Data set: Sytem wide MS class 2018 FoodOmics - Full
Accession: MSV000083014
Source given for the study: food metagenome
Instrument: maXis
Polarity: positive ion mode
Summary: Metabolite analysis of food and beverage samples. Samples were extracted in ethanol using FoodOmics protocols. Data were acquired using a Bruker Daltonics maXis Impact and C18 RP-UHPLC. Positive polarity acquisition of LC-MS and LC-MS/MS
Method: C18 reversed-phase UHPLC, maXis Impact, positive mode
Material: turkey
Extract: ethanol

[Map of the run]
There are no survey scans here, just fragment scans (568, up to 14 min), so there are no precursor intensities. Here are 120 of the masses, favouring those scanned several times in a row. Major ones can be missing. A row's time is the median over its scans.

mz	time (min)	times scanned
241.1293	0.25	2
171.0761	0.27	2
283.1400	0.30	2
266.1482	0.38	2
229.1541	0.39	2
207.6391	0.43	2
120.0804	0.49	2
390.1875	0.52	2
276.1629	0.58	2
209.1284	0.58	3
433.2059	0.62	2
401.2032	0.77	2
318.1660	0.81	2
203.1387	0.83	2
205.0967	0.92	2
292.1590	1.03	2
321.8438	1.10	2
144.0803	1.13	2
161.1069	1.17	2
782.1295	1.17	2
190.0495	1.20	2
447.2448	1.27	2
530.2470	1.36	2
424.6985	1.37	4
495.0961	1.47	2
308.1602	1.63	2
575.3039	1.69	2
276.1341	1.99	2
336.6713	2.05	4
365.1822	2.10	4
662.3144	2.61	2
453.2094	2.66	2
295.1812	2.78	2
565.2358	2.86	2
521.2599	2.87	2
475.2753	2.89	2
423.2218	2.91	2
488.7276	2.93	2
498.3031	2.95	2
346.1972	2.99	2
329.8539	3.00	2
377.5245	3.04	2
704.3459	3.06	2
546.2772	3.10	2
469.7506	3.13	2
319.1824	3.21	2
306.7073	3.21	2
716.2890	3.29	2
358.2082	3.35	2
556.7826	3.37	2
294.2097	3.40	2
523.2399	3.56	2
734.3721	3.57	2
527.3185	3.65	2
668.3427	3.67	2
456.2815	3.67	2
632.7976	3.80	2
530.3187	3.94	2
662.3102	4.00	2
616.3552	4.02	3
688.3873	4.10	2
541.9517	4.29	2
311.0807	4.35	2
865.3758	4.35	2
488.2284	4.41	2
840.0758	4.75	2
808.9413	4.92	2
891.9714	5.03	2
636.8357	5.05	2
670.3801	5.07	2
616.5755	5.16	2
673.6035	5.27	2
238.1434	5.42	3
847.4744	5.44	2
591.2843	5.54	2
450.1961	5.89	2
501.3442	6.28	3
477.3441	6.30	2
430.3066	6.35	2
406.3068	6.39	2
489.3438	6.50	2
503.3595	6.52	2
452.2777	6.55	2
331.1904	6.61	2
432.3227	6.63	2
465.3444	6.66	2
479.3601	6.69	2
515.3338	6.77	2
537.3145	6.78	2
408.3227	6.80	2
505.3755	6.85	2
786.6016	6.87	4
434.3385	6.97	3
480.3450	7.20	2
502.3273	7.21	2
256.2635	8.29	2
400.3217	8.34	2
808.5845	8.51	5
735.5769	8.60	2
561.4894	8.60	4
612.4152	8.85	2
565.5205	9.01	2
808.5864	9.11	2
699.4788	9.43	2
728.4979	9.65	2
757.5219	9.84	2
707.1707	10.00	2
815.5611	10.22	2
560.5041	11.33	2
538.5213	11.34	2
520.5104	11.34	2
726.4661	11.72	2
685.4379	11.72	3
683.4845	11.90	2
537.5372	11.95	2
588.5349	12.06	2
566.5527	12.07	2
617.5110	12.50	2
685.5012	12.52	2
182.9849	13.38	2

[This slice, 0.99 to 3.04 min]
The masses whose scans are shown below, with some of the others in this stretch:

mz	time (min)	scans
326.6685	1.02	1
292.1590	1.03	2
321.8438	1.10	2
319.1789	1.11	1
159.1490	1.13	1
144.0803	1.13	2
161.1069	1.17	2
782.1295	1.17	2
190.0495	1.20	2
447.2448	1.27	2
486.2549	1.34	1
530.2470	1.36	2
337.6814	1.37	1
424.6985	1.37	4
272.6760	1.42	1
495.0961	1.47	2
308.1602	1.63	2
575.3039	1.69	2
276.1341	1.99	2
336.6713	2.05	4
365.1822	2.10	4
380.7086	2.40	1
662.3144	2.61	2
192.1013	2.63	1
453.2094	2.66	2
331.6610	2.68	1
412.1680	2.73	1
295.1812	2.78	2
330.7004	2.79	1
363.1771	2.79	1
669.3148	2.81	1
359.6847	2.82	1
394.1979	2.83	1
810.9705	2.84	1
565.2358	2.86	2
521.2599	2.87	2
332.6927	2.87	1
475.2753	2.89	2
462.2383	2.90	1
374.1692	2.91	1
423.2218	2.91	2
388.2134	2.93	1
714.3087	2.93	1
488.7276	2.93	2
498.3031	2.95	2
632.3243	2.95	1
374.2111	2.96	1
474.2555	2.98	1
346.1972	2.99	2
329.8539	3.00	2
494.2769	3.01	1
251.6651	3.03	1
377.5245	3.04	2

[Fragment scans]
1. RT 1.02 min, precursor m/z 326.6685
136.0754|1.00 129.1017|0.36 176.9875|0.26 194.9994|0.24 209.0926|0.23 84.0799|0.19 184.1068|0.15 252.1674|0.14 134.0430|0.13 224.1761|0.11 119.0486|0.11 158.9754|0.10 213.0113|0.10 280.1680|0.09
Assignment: By mass alone: 84.0799 C5H10N+. Formula: undetermined. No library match.

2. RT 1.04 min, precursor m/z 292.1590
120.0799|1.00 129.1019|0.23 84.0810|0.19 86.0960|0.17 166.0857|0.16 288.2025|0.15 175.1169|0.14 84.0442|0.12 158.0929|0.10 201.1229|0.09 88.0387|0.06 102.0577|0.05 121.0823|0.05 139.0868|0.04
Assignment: By mass alone: 88.0387 C3H6NO2+, 86.0960 C5H12N+, 84.0810 C5H10N+, 84.0442 C4H6NO+. Formula: undetermined. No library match.

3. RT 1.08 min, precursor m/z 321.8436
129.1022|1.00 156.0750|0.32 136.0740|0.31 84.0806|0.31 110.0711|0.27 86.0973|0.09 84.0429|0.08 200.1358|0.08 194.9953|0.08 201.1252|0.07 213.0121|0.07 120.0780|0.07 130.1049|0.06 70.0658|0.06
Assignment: By mass alone: 86.0973 C5H12N+, 84.0806 C5H10N+, 70.0658 C4H8N+. Formula: undetermined. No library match.

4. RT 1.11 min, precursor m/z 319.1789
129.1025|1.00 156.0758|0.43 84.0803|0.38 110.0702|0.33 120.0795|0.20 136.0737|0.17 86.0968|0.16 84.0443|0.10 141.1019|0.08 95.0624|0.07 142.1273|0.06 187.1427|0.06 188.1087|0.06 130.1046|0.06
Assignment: By mass alone: 86.0968 C5H12N+, 84.0803 C5H10N+, 84.0443 C4H6NO+. Formula: undetermined. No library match.

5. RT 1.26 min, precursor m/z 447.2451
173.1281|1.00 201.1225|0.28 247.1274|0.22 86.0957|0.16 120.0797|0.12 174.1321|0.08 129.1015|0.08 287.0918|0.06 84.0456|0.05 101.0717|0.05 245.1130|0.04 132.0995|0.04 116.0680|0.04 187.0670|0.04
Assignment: C19H35N4O8+; most likely C19H34N4O8 as [M+H]+. No structure assigned. (p = 0.97).
Annotated peaks:
- m/z 86.0957 C5H12N+
- m/z 101.0717 C4H9N2O+
- m/z 120.0797 C8H10N+
- m/z 173.1281 C8H17N2O2+
- m/z 201.1225 C9H17N2O3+
- m/z 245.1130 C10H17N2O5+
- m/z 247.1274 C10H19N2O5+

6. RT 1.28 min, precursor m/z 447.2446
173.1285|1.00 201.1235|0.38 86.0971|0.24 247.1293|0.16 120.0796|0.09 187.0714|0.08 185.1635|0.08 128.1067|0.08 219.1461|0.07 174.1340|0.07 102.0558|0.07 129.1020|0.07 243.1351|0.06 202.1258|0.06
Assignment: C19H35N4O8+; most likely C19H34N4O8 as [M+H]+. No structure assigned. (p = 0.96).
Annotated peaks:
- m/z 86.0971 C5H12N+
- m/z 102.0558 C4H8NO2+
- m/z 120.0796 C8H10N+
- m/z 128.1067 C7H14NO+
- m/z 173.1285 C8H17N2O2+
- m/z 185.1635 C10H21N2O+
- m/z 187.0714 C7H11N2O4+
- m/z 201.1235 C9H17N2O3+
- m/z 243.1351 C11H19N2O4+
- m/z 247.1293 C10H19N2O5+

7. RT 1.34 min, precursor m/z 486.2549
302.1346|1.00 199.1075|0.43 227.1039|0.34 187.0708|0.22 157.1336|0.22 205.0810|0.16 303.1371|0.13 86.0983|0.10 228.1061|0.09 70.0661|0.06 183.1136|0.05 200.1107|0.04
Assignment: Ion formula probably C21H36N5O8+. A better scan would help confirm this. (p = 0.70).
Candidates for C21H35N5O8 [M+H]+, with the chance of each:
- 0.11 CC(C)C(NC(=O)C(NC(=O)C1CCCN1C(=O)C(N)CC(=O)O)C(C)C)C(=O)NCC(=O)O (in silico)
- 0.89 none of these
Annotated peaks:
- m/z 70.0661 C4H8N+
- m/z 157.1336 C8H17N2O+
- m/z 183.1136 C9H15N2O2+
- m/z 187.0708 C7H11N2O4+
- m/z 199.1075 C9H15N2O3+
- m/z 205.0810 C7H13N2O5+
- m/z 302.1346 C12H20N3O6+

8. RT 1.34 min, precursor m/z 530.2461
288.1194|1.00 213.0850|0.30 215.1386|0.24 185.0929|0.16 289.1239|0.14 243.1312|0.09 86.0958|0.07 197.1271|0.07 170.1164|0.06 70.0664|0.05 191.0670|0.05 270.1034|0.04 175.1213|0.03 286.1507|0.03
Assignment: C22H36N5O10+; most likely C22H35N5O10 as [M+H]+. No structure assigned. (p = 1.00).
Candidates for C22H35N5O10 [M+H]+, with the chance of each:
- 0.09 CCC(C)C(NC(=O)C(N)CCC(=O)O)C(=O)N1CCCC1C(=O)NC(CC(=O)O)C(=O)NCC(=O)O (in silico)
- 0.06 CC(C)CC(NC(=O)C(N)CCC(=O)O)C(=O)N1CCCC1C(=O)NC(CC(=O)O)C(=O)NCC(=O)O (in silico)
- 0.85 none of these
Annotated peaks:
- m/z 86.0958 C5H12N+
- m/z 170.1164 C9H16NO2+
- m/z 185.0929 C8H13N2O3+
- m/z 191.0670 C6H11N2O5+
- m/z 197.1271 C10H17N2O2+
- m/z 215.1386 C10H19N2O3+
- m/z 243.1312 C6H19N4O6+
- m/z 288.1194 C11H18N3O6+

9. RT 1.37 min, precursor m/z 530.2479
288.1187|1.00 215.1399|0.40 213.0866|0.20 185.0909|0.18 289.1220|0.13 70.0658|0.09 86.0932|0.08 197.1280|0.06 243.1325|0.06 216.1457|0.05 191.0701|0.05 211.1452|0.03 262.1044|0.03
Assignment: Composition C22H36N5O10+; not identified further. (p = 1.00).
Annotated peaks:
- m/z 70.0658 C4H8N+
- m/z 185.0909 C8H13N2O3+
- m/z 191.0701 C11H11O3+
- m/z 197.1280 C10H17N2O2+
- m/z 213.0866 C9H13N2O4+
- m/z 215.1399 C10H19N2O3+
- m/z 243.1325 C11H19N2O4+
- m/z 288.1187 C11H18N3O6+

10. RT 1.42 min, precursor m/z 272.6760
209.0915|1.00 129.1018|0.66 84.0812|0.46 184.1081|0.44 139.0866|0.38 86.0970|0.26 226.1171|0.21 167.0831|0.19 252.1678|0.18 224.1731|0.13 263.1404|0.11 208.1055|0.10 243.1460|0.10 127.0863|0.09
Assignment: Formula: undetermined. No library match.

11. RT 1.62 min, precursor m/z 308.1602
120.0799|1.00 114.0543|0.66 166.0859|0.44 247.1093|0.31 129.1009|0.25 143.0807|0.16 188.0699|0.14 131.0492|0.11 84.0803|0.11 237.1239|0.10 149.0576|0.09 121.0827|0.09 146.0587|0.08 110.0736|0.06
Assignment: C15H22N3O4+; most likely C15H21N3O4 as [M+H]+. No structure assigned. (p = 0.97).
Candidates for C15H21N3O4 [M+H]+, with the chance of each:
- 0.18 NCCC(=O)NCCC(=O)NC(Cc1ccccc1)C(=O)O (in silico)
- 0.03 CC(NC(=O)CCN)C(=O)NC(Cc1ccccc1)C(=O)O (in silico)
- 0.79 none of these
Annotated peaks:
- m/z 84.0803 C5H10N+
- m/z 114.0543 C5H8NO2+
- m/z 120.0799 C8H10N+
- m/z 131.0492 C9H7O+
- m/z 143.0807 C6H11N2O2+
- m/z 146.0587 C9H8NO+
- m/z 166.0859 C9H12NO2+
- m/z 188.0699 C11H10NO2+
- m/z 237.1239 C12H17N2O3+ loss of C3H5NO

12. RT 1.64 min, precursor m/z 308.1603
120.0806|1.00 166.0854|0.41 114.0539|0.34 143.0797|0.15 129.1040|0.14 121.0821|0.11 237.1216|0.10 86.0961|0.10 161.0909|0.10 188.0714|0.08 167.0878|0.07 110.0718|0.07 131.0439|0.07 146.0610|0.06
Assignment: C15H22N3O4+; most likely C15H21N3O4 as [M+H]+. No structure assigned. (p = 0.97).
Candidates for C15H21N3O4 [M+H]+, with the chance of each:
- 0.18 NCCC(=O)NCCC(=O)NC(Cc1ccccc1)C(=O)O (in silico)
- 0.03 CC(NC(=O)CCN)C(=O)NC(Cc1ccccc1)C(=O)O (in silico)
- 0.79 none of these
Annotated peaks:
- m/z 86.0961 C5H12N+
- m/z 110.0718 C5H8N3+
- m/z 114.0539 C5H8NO2+
- m/z 120.0806 C8H10N+
- m/z 131.0439 C4H7N2O3+
- m/z 146.0610 C9H8NO+
- m/z 161.0909 C6H13N2O3+
- m/z 166.0854 C9H12NO2+
- m/z 188.0714 C11H10NO2+
- m/z 237.1216 C12H17N2O3+ loss of C3H5NO

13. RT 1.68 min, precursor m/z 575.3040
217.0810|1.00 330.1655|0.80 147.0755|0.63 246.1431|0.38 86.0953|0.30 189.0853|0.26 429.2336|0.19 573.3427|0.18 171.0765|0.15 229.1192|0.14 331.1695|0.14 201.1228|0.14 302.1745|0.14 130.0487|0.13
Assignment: C24H43N6O10+; most likely C24H42N6O10 as [M+H]+. No structure assigned. (p = 1.00).
Annotated peaks:
- m/z 86.0953 C5H12N+
- m/z 130.0487 C5H8NO3+
- m/z 147.0755 C5H11N2O3+
- m/z 171.0765 C7H11N2O3+
- m/z 201.1228 C9H17N2O3+
- m/z 246.1431 C10H20N3O4+
- m/z 302.1745 C18H24NO3+
- m/z 330.1655 C14H24N3O6+
- m/z 429.2336 C19H33N4O7+

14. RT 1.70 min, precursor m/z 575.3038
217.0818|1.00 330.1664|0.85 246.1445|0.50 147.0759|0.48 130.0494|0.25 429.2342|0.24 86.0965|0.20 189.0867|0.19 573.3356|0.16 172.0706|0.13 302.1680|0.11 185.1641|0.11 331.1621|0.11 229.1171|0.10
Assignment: C24H43N6O10+; most likely C24H42N6O10 as [M+H]+. No structure assigned. (p = 0.99).
Annotated peaks:
- m/z 86.0965 C5H12N+
- m/z 130.0494 C5H8NO3+
- m/z 147.0759 C5H11N2O3+
- m/z 172.0706 C6H10N3O3+
- m/z 185.1641 C10H21N2O+
- m/z 246.1445 C10H20N3O4+
- m/z 330.1664 C14H24N3O6+
- m/z 331.1621 C13H23N4O6+
- m/z 429.2342 C19H33N4O7+

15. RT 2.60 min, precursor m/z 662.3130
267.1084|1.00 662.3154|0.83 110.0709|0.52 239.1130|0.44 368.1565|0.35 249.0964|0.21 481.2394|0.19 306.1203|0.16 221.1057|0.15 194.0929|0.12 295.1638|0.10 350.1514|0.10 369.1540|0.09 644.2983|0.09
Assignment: C30H44N7O10+; most likely C30H43N7O10 as [M+H]+. No structure assigned. (p = 0.99). Likely class: Polypeptides.
Candidates for C30H43N7O10 [M+H]+, with the chance of each:
- 0.15 CC(C)CC(NC(=O)C(NC(=O)C(CCC(=O)O)NC(=O)C(N)Cc1cnc[nH]1)C(C)O)C(=O)NC(Cc1ccc(O)cc1)C(=O)O (in silico)
- 0.85 none of these
Annotated peaks:
- m/z 110.0709 C5H8N3+
- m/z 194.0929 C9H12N3O2+
- m/z 221.1057 C15H13N2+
- m/z 306.1203 C13H16N5O4+
- m/z 644.2983 C30H42N7O9+ loss of H2O
- m/z 662.3154 C30H44N7O10+ precursor

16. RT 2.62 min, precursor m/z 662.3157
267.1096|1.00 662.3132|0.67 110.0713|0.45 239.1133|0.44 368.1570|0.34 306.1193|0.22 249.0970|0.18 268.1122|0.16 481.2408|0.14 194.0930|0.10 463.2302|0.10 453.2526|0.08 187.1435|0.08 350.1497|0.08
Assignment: C30H44N7O10+; most likely C30H43N7O10 as [M+H]+. No structure assigned. (p = 0.98). Likely class: Polypeptides.
Candidates for C30H43N7O10 [M+H]+, with the chance of each:
- 0.15 CC(C)CC(NC(=O)C(NC(=O)C(CCC(=O)O)NC(=O)C(N)Cc1cnc[nH]1)C(C)O)C(=O)NC(Cc1ccc(O)cc1)C(=O)O (in silico)
- 0.85 none of these
Annotated peaks:
- m/z 110.0713 C5H8N3+
- m/z 187.1435 C9H19N2O2+
- m/z 194.0930 C9H12N3O2+
- m/z 453.2526 C18H37N4O9+
- m/z 662.3132 C30H44N7O10+ precursor

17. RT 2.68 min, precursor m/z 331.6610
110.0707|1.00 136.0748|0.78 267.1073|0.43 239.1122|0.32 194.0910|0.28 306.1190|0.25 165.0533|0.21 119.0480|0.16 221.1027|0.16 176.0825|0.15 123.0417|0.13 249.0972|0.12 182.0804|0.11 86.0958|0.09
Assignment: By mass alone: 86.0958 C5H12N+. Formula: undetermined. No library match.

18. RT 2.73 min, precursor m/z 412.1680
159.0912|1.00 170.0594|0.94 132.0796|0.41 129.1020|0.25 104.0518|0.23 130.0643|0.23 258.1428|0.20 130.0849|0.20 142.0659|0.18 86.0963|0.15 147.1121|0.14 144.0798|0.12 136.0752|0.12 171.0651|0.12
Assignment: By mass alone: 142.0659 C10H8N+, 86.0963 C5H12N+. Formula: undetermined. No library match.

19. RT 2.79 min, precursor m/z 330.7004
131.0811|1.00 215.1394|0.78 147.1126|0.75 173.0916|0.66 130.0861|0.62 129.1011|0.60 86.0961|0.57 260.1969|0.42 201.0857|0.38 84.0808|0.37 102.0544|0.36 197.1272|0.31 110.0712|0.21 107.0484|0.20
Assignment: By mass alone: 102.0544 C4H8NO2+, 86.0961 C5H12N+, 84.0808 C5H10N+. Formula: undetermined. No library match.

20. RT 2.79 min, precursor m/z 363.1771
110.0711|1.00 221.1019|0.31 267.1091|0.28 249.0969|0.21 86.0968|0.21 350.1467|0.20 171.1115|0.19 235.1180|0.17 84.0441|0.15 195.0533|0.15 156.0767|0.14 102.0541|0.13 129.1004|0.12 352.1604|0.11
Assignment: Composition C16H23N6O4+; not identified further. (p = 0.99).
Candidates for C16H22N6O4 [M+H]+, with the chance of each:
- 0.21 Thyrotropin releasing hormone, NC(=O)C1CCCN1C(=O)C(Cc1cnc[nH]1)NC(=O)C1CCC(=O)N1
- 0.79 none of these
Annotated peaks:
- m/z 84.0441 C4H6NO+
- m/z 86.0968 C5H12N+
- m/z 102.0541 C4H8NO2+
- m/z 110.0711 C5H8N3+
- m/z 156.0767 C6H10N3O2+
- m/z 171.1115 C8H15N2O2+
- m/z 221.1019 C10H13N4O2+
- m/z 235.1180 C11H15N4O2+
- m/z 249.0969 C11H13N4O3+
- m/z 267.1091 C11H15N4O4+ loss of C5H8N2

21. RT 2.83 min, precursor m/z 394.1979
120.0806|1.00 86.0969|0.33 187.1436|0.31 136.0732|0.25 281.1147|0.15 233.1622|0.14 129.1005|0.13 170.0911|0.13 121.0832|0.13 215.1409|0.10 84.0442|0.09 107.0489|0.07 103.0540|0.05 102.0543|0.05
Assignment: C19H28N3O6+; most likely C19H27N3O6 as [M+H]+. No structure assigned. (p = 0.96).
Candidates for C19H27N3O6 [M+H]+, with the chance of each:
- 0.18 Leu-Phe-Asp, CC(C)CC(N)C(=O)NC(Cc1ccccc1)C(=O)NC(CC(=O)O)C(=O)O
- 0.05 Ile-Phe-Asp, CCC(C)C(N)C(=O)NC(Cc1ccccc1)C(=O)NC(CC(=O)O)C(=O)O
- 0.77 none of these
Annotated peaks:
- m/z 84.0442 C4H6NO+
- m/z 86.0969 C5H12N+
- m/z 102.0543 C4H8NO2+
- m/z 103.0540 C8H7+
- m/z 107.0489 C7H7O+
- m/z 120.0806 C8H10N+
- m/z 170.0911 C7H12N3O2+
- m/z 187.1436 C9H19N2O2+

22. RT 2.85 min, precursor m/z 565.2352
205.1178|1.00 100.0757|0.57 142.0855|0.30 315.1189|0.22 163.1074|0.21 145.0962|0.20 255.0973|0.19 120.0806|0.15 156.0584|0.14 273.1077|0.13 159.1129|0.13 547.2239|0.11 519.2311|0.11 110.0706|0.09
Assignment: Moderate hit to Aerobactin, CC(=O)N(O)CCCCC(NC(=O)CC(O)(CC(=O)NC(CCCCN(O)C(C)=O)C(=O)O)C(=O)O)C(=O)O; C22H36N4O13 as [M+H]+. The formula is firmer than the structure.
Annotated peaks:
- m/z 100.0757 C5H10NO+
- m/z 142.0855 C7H12NO2+
- m/z 145.0962 C6H13N2O2+
- m/z 159.1129 C7H15N2O2+
- m/z 163.1074 C6H15N2O3+
- m/z 205.1178 C8H17N2O4+
- m/z 255.0973 C11H15N2O5+
- m/z 273.1077 C11H17N2O6+
- m/z 315.1189 C13H19N2O7+
- m/z 519.2311 C21H35N4O11+ loss of CH2O2
- m/z 547.2239 C22H35N4O12+ loss of H2O

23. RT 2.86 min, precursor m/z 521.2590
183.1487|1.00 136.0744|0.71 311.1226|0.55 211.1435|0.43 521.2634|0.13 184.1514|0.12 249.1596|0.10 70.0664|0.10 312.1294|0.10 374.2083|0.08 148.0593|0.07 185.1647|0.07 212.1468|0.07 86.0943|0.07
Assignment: C25H37N4O8+; most likely C25H36N4O8 as [M+H]+. No structure assigned. (p = 1.00).
Candidates for C25H36N4O8 [M+H]+, with the chance of each:
- 0.15 CCC(C)C(NC(=O)C1CCCN1)C(=O)NC(Cc1ccc(O)cc1)C(=O)NC(CCC(=O)O)C(=O)O (in silico)
- 0.09 CC(C)CC(NC(=O)C1CCCN1)C(=O)NC(Cc1ccc(O)cc1)C(=O)NC(CCC(=O)O)C(=O)O (in silico)
- 0.76 none of these
Annotated peaks:
- m/z 136.0744 C8H10NO+
- m/z 148.0593 C5H10NO4+
- m/z 183.1487 C10H19N2O+
- m/z 185.1647 C10H21N2O+
- m/z 211.1435 C11H19N2O2+
- m/z 249.1596 C14H21N2O2+
- m/z 311.1226 C14H19N2O6+
- m/z 374.2083 C20H28N3O4+
- m/z 521.2634 C25H37N4O8+ precursor

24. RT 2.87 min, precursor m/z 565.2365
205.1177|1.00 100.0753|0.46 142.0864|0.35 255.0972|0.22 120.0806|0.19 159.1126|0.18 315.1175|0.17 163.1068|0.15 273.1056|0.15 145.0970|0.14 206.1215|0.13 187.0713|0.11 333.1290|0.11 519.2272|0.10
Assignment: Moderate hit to Aerobactin, CC(=O)N(O)CCCCC(NC(=O)CC(O)(CC(=O)NC(CCCCN(O)C(C)=O)C(=O)O)C(=O)O)C(=O)O; C22H36N4O13 as [M+H]+. The formula is firmer than the structure.
Annotated peaks:
- m/z 100.0753 C5H10NO+
- m/z 142.0864 C7H12NO2+
- m/z 145.0970 C6H13N2O2+
- m/z 159.1126 C7H15N2O2+
- m/z 163.1068 C6H15N2O3+
- m/z 205.1177 C8H17N2O4+
- m/z 255.0972 C11H15N2O5+
- m/z 315.1175 C13H19N2O7+
- m/z 333.1290 C13H21N2O8+
- m/z 519.2272 C21H35N4O11+ loss of CH2O2

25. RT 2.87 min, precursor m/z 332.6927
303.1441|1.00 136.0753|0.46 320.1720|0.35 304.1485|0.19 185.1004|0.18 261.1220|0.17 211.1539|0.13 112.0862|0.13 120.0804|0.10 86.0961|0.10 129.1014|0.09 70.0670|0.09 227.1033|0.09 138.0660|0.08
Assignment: By mass alone: 120.0804 C8H10N+, 86.0961 C5H12N+. Formula: undetermined. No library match.

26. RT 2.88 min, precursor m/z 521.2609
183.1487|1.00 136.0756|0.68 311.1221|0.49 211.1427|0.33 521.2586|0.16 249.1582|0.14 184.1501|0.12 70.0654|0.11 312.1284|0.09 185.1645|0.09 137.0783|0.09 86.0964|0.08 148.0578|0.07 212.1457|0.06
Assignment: C25H37N4O8+; most likely C25H36N4O8 as [M+H]+. No structure assigned. (p = 0.99). Likely class: Polypeptides.
Candidates for C25H36N4O8 [M+H]+, with the chance of each:
- 0.15 CCC(C)C(NC(=O)C1CCCN1)C(=O)NC(Cc1ccc(O)cc1)C(=O)NC(CCC(=O)O)C(=O)O (in silico)
- 0.09 CC(C)CC(NC(=O)C1CCCN1)C(=O)NC(Cc1ccc(O)cc1)C(=O)NC(CCC(=O)O)C(=O)O (in silico)
- 0.76 none of these
Annotated peaks:
- m/z 70.0654 C4H8N+
- m/z 86.0964 C5H12N+
- m/z 136.0756 C8H10NO+
- m/z 183.1487 C10H19N2O+
- m/z 185.1645 C10H21N2O+
- m/z 211.1427 C11H19N2O2+
- m/z 249.1582 C14H21N2O2+
- m/z 311.1221 C14H19N2O6+
- m/z 521.2586 C25H37N4O8+ precursor

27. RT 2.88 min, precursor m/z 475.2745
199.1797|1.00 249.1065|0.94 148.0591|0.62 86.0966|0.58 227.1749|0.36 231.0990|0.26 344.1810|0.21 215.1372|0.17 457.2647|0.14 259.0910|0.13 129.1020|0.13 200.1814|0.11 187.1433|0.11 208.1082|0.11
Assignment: C21H39N4O8+; most likely C21H38N4O8 as [M+H]+. No structure assigned. (p = 0.94).
Candidates for C21H38N4O8 [M+H]+, with the chance of each:
- 0.14 CCC(C)C(N)C(=O)NC(CC(C)C)C(=O)NC(C(=O)NC(CCC(=O)O)C(=O)O)C(C)O
- 0.08 CCC(C)C(N)C(=O)NC(C(=O)NC(C(=O)NC(CCC(=O)O)C(=O)O)C(C)O)C(C)CC (in silico)
- 0.03 CCC(C)C(NC(=O)C(N)CC(C)C)C(=O)NC(C(=O)NC(CCC(=O)O)C(=O)O)C(C)O (in silico)
- 0.75 none of these
Annotated peaks:
- m/z 86.0966 C5H12N+
- m/z 148.0591 C5H10NO4+
- m/z 187.1433 C9H19N2O2+
- m/z 199.1797 C11H23N2O+
- m/z 208.1082 C10H14N3O2+
- m/z 215.1372 C10H19N2O3+
- m/z 227.1749 C12H23N2O2+
- m/z 249.1065 C9H17N2O6+
- m/z 259.0910 C10H15N2O6+
- m/z 344.1810 C15H26N3O6+
- m/z 457.2647 C21H37N4O7+ loss of H2O

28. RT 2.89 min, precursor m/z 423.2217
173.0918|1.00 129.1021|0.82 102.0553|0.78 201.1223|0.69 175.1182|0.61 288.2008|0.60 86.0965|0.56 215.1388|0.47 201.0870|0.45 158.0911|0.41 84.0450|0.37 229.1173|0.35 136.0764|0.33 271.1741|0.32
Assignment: By mass alone: 136.0764 C8H10NO+, 102.0553 C4H8NO2+, 86.0965 C5H12N+, 84.0450 C4H6NO+. Formula: undetermined. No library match.

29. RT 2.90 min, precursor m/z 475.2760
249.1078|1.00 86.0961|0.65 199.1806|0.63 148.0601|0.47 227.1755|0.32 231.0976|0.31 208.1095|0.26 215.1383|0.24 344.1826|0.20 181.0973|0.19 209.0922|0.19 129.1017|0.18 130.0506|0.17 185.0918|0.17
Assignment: C21H39N4O8+; most likely C21H38N4O8 as [M+H]+. No structure assigned. (p = 0.90).
Candidates for C21H38N4O8 [M+H]+, with the chance of each:
- 0.14 CCC(C)C(N)C(=O)NC(CC(C)C)C(=O)NC(C(=O)NC(CCC(=O)O)C(=O)O)C(C)O
- 0.08 CCC(C)C(N)C(=O)NC(C(=O)NC(C(=O)NC(CCC(=O)O)C(=O)O)C(C)O)C(C)CC (in silico)
- 0.03 CCC(C)C(NC(=O)C(N)CC(C)C)C(=O)NC(C(=O)NC(CCC(=O)O)C(=O)O)C(C)O (in silico)
- 0.75 none of these
Annotated peaks:
- m/z 86.0961 C5H12N+
- m/z 130.0506 C5H8NO3+
- m/z 148.0601 C5H10NO4+
- m/z 181.0973 C9H13N2O2+
- m/z 185.0918 C8H13N2O3+
- m/z 199.1806 C11H23N2O+
- m/z 209.0922 C10H13N2O3+
- m/z 215.1383 C10H19N2O3+
- m/z 227.1755 C12H23N2O2+
- m/z 231.0976 C9H15N2O5+
- m/z 249.1078 C9H17N2O6+

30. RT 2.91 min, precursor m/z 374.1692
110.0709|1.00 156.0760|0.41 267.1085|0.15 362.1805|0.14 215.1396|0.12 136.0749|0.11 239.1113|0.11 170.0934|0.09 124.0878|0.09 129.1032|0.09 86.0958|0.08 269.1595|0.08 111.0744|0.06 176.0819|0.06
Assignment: By mass alone: 86.0958 C5H12N+. Formula: undetermined. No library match.

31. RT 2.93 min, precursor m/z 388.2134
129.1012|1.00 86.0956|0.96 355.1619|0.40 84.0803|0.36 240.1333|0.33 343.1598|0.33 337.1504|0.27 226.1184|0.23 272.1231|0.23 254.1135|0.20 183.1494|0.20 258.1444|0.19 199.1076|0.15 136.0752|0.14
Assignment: By mass alone: 86.0956 C5H12N+, 84.0803 C5H10N+. Formula: undetermined. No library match.

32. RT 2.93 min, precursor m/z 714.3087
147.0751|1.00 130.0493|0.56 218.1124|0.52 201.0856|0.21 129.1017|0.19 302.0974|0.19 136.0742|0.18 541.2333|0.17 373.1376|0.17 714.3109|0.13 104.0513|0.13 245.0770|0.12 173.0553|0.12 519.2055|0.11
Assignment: By mass alone: 147.0751 C5H11N2O3+, 130.0493 C5H8NO3+. Formula: undetermined. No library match.

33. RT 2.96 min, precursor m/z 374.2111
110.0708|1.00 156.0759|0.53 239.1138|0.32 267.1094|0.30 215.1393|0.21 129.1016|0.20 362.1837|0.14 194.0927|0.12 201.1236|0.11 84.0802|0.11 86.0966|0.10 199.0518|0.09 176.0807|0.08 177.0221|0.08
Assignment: By mass alone: 86.0966 C5H12N+, 84.0802 C5H10N+. Ranked ion formulas (unconfirmed): C17H32N3O4S+ 0.12. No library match.

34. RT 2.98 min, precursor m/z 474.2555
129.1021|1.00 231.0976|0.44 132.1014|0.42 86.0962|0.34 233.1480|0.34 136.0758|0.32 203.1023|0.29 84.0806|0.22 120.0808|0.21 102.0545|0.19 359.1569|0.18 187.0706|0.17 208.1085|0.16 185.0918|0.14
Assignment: By mass alone: 120.0808 C8H10N+, 102.0545 C4H8NO2+, 86.0962 C5H12N+, 84.0806 C5H10N+. Formula: undetermined. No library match.

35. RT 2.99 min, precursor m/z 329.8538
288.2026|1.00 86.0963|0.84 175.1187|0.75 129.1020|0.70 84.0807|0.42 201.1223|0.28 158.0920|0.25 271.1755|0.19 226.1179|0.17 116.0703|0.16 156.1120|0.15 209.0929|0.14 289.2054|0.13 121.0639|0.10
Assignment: By mass alone: 116.0703 C5H10NO2+, 86.0963 C5H12N+, 84.0807 C5H10N+. Formula: undetermined. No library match.

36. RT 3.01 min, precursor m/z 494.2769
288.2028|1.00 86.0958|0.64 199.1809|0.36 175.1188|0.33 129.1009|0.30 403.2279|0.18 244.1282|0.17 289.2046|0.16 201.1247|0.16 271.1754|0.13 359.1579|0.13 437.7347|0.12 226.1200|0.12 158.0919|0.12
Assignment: By mass alone: 86.0958 C5H12N+. Formula: undetermined. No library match.

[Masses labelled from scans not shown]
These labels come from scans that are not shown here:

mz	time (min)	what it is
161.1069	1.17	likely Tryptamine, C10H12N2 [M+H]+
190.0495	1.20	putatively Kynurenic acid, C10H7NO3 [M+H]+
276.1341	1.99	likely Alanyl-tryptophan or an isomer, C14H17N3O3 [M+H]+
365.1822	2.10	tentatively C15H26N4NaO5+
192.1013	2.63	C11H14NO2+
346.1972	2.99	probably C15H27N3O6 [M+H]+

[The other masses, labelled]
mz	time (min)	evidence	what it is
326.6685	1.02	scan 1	unlabelled
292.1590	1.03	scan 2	unlabelled
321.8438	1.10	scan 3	unlabelled
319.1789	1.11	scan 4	unlabelled
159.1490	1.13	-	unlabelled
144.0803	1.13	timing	probably [M+H-NH3]+ of the molecule that gives 161.1069 (likely Tryptamine)
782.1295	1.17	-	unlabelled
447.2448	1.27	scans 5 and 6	probably C19H34N4O8 [M+H]+
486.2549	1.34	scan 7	tentatively C21H36N5O8+
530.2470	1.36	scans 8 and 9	probably C22H35N5O10 [M+H]+
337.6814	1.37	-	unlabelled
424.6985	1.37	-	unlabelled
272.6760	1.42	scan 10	unlabelled
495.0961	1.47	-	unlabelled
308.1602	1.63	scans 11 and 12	probably C15H21N3O4 [M+H]+
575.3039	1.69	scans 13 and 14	probably C24H42N6O10 [M+H]+
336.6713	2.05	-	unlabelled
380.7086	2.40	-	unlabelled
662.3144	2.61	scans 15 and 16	probably C30H43N7O10 [M+H]+
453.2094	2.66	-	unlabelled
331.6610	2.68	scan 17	unlabelled
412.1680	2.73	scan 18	unlabelled
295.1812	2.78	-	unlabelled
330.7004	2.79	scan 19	unlabelled
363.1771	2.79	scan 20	C16H23N6O4+
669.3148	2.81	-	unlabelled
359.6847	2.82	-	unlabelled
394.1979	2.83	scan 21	probably C19H27N3O6 [M+H]+
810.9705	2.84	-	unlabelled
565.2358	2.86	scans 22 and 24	tentatively Aerobactin or an isomer, C22H36N4O13 [M+H]+
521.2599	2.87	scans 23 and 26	probably C25H36N4O8 [M+H]+
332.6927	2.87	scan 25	unlabelled
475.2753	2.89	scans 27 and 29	probably C21H38N4O8 [M+H]+
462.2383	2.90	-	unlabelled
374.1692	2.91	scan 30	unlabelled
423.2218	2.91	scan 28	unlabelled
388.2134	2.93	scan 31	unlabelled
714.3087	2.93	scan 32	unlabelled
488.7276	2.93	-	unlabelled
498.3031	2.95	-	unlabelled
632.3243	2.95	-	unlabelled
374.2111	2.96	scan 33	unlabelled
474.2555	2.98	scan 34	unlabelled
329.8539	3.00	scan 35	unlabelled
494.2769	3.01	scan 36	unlabelled
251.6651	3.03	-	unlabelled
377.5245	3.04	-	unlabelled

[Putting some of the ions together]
- At 1.17 min, 2 masses probably come from one molecule, likely Tryptamine (C10H12N2): 161.1069 [M+H]+ and 144.0803 [M+H-NH3]+.